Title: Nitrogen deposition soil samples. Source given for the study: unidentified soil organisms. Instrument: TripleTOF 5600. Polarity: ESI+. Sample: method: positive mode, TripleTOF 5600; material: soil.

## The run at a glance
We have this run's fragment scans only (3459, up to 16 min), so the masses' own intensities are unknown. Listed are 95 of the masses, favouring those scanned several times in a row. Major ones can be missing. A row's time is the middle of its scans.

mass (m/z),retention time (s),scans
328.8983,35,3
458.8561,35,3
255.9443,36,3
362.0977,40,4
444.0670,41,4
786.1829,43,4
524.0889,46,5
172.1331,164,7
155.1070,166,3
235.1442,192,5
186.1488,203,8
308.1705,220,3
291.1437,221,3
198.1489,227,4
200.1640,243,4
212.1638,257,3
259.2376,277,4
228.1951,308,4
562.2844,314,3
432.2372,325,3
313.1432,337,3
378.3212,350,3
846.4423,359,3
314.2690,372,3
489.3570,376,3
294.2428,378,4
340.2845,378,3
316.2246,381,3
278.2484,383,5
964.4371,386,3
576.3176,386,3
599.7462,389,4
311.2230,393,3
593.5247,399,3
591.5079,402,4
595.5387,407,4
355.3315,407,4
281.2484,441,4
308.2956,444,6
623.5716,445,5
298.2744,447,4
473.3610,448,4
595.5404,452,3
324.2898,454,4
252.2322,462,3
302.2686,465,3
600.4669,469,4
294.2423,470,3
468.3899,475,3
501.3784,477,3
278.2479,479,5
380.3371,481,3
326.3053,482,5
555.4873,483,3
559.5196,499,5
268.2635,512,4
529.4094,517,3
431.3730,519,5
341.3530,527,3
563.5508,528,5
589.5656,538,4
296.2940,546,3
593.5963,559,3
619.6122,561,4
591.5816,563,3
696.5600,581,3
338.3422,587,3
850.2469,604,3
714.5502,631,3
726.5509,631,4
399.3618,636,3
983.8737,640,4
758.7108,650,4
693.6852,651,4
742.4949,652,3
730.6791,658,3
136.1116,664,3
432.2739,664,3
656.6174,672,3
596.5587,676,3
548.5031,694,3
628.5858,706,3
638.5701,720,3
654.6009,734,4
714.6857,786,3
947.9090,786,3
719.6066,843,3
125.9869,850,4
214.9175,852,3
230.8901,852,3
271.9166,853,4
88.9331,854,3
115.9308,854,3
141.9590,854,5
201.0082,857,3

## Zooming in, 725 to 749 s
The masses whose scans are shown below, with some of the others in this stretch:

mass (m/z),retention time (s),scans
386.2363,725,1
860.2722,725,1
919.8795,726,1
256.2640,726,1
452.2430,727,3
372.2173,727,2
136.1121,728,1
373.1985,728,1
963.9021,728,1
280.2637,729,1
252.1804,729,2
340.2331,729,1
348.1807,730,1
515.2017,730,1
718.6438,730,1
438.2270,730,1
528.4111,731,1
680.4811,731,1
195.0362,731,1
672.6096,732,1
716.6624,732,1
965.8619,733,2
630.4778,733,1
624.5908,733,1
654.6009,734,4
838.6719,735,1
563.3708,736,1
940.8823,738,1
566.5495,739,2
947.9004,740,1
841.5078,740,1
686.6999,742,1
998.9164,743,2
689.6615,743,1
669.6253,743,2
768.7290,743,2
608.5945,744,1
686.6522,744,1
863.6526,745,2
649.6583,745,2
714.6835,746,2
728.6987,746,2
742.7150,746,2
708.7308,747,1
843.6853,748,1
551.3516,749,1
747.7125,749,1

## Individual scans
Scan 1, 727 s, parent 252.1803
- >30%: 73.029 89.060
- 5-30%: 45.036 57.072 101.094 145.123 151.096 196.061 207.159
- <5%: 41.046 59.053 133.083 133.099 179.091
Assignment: Mass differences fit CH3NO to 207.159. Tentatively 2-[2-(2-butoxyethoxy)ethoxy]ethyl formate, CCCCOCCOCCOCCOC=O or a related isomer (C11H22O5, [M+NH4]+). Likely class: Carboxylic acids and derivatives.
Structure candidates for C11H22O5 [M+NH4]+, most likely first:
2-[2-(2-butoxyethoxy)ethoxy]ethyl formate, CCCCOCCOCCOCCOC=O 0.42
not listed 0.58

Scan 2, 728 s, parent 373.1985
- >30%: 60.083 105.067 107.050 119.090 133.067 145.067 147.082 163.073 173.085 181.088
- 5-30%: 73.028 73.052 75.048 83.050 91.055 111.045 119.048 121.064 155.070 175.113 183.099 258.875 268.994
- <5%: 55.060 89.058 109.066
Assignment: Best ion formula, uncertain: C22H29O5+. This ion alone may not settle the call.

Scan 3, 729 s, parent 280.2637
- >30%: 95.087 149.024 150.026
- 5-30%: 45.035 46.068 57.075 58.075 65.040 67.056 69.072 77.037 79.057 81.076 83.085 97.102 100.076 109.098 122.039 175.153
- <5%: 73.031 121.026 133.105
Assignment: Best ion formula, uncertain: C18H34NO+. Much of the strong signal is not assigned to this ion.

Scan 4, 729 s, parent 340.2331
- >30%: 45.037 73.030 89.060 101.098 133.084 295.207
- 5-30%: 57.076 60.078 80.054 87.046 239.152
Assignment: Best ion formula, uncertain: C15H34NO7+. The call may need more than this one scan. Much of the strong signal is not assigned to this ion.

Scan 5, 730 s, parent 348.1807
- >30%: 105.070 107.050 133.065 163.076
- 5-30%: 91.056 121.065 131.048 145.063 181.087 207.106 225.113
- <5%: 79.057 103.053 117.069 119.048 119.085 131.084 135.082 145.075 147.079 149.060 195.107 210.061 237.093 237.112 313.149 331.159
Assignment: C19H26NO5+; most likely C19H22O5 as [M+NH4]+. No structure assigned.
Structure candidates for C19H22O5 [M+NH4]+, most likely first:
OCC(O)COc1ccc(Cc2ccc(OCC3CO3)cc2)cc1 0.14
OCC(O)COc1ccccc1Cc1ccccc1OCC1CO1 0.06
OCC(O)COc1ccccc1Cc1ccc(OCC2CO2)cc1 0.05
not listed 0.75

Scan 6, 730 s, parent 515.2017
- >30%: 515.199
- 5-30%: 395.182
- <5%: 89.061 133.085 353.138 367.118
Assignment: Low-mass fragments fit 89.061 C4H9O2+. Commonly read as 89.061 (polyethylene glycol unit), though other structures fit. Candidate ion formulas, none certain: C24H36O10P+ 0.12; C26H31N2O9+ 0.08. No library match.

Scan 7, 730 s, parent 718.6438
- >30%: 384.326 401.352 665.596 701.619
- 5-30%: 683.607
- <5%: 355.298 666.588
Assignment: Mass differences fit NH3 to 701.619, H2O + NH3 to 683.607. C44H84N3O4+; most likely C44H80N2O4 as [M+NH4]+. No structure assigned.

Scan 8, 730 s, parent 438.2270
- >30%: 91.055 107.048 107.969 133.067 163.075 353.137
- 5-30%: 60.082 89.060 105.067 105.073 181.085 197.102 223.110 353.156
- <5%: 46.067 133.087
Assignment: Best ion formula, uncertain: C26H32NO5+.

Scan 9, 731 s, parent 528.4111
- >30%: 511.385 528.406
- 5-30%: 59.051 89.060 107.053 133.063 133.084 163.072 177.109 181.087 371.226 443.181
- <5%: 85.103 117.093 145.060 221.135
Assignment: Mass differences fit NH3 to 511.385. Low-mass fragments fit 89.060 C4H9O2+, 85.103 C6H13+. Commonly read as 89.060 (polyethylene glycol unit), though other structures fit. No formula scored well. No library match.

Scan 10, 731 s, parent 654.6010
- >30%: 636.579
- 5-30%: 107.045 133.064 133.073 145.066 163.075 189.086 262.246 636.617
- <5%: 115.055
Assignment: Best ion formula, uncertain: C40H80NO5+. This scan alone may not settle the call.

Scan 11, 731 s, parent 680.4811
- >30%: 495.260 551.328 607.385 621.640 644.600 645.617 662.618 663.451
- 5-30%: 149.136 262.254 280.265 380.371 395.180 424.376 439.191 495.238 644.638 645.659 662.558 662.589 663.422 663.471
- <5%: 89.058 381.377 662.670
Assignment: Best ion formula, uncertain: C42H67NO4P+.

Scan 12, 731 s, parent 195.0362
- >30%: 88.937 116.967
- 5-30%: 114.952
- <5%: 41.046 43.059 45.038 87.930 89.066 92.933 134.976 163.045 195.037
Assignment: Likely inorganic or metal-containing ion.

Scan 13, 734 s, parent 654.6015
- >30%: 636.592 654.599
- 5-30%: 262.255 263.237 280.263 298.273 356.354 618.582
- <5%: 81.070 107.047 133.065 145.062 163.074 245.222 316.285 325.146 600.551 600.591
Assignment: Mass differences fit H2O to 636.592, 2 H2O to 618.582. Best ion formula, uncertain: C40H80NO5+. This scan alone may not settle the call.

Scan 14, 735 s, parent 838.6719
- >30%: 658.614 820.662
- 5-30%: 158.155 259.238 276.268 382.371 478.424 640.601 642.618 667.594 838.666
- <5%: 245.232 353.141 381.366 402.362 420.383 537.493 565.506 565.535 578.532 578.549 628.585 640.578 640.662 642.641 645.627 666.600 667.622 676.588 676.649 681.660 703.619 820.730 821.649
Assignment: C49H92NO9+; most likely C49H91NO9 as [M+H]+. No structure assigned.

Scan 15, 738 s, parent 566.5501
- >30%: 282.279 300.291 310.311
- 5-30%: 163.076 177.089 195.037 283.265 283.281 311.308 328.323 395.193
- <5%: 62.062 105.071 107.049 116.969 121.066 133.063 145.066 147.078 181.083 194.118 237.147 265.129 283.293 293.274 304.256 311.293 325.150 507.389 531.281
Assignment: C36H72NO3+; most likely C36H71NO3 as [M+H]+. No structure assigned. Likely class: Fatty Acyls.
Structure candidates for C36H71NO3 [M+H]+, most likely first:
N-hexadecanoyl-N-(2-hydroxyethyl)octadecanamide, CCCCCCCCCCCCCCCCCC(=O)N(CCO)C(=O)CCCCCCCCCCCCCCC 0.06
CCCCCCCCCCCCCCCCCC(=O)NCCOC(=O)CCCCCCCCCCCCCCC (in silico) 0.03
CCCCCCCCCCCCCCCCCC(=O)OCCNC(=O)CCCCCCCCCCCCCCC (in silico) 0.03
not listed 0.88

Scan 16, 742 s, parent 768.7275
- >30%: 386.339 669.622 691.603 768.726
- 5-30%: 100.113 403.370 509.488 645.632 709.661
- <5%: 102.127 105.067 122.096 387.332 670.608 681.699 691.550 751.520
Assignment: Mass differences fit C3H9N to 709.661. Low-mass fragments fit 100.113 C6H14N+. No formula scored well. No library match.

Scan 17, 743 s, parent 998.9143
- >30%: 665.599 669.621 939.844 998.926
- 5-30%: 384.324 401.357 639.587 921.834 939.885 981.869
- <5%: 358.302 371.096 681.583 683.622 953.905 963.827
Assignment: Mass differences fit C3H9N to 939.844. Best ion formula, uncertain: C64H120NO6+. This scan alone may not settle the call.

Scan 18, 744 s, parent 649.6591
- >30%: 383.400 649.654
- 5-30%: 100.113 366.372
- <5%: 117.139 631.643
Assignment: Low-mass fragments fit 117.139 C6H17N2+, 100.113 C6H14N+. Candidate ion formulas, none certain: C42H85N2O2+ 0.35. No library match.

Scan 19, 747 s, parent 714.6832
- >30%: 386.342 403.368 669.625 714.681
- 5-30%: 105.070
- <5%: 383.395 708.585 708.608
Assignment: Mass differences fit C2H7N to 669.625. Low-mass fragments fit 105.070 C8H9+. No formula scored well. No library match.

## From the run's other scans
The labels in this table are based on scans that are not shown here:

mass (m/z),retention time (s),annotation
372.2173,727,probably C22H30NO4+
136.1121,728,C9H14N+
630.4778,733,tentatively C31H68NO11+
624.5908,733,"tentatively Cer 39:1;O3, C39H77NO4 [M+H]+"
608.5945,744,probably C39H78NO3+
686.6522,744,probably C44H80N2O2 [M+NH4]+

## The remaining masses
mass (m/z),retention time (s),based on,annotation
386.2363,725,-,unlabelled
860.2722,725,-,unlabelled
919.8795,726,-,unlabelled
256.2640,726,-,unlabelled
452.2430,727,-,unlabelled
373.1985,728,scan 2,tentatively C22H29O5+
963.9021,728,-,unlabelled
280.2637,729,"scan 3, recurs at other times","tentatively C18H34NO+ (the spectrum may be mixed) (perhaps background, or a peak's tail)"
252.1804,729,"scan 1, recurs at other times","tentatively 2-[2-(2-butoxyethoxy)ethoxy]ethyl formate or an isomer, C11H22O5 [M+NH4]+, usually a lab contaminant (perhaps background, or a peak's tail)"
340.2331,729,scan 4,tentatively C15H34NO7+ (the spectrum may be mixed)
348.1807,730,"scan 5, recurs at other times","probably C19H22O5 [M+NH4]+ (perhaps background, or a peak's tail)"
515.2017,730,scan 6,unlabelled
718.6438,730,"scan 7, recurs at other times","probably C44H80N2O4 [M+NH4]+ (perhaps background, or a peak's tail)"
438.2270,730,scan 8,tentatively C26H32NO5+
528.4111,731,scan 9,unlabelled
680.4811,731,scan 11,tentatively C42H67NO4P+
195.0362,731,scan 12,probably an inorganic or metal-containing ion
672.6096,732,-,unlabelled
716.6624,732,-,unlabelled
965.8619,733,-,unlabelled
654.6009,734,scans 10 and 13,tentatively C40H80NO5+
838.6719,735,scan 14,probably C49H91NO9 [M+H]+
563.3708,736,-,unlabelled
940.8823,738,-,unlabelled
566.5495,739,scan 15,probably C36H71NO3 [M+H]+
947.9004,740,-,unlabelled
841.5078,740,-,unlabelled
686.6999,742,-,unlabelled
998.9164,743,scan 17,tentatively C64H120NO6+
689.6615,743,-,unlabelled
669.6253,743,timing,probably [M+H]+ of the molecule that gives 686.6522 (C44H80N2O2)
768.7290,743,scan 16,unlabelled
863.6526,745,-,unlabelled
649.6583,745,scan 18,unlabelled
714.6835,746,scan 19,unlabelled
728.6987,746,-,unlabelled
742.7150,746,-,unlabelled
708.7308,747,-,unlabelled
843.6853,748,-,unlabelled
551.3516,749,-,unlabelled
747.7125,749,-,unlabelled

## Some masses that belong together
- At 744 s, 2 masses probably come from one molecule, C44H80N2O2: 686.6522 [M+NH4]+ and 669.6253 [M+H]+.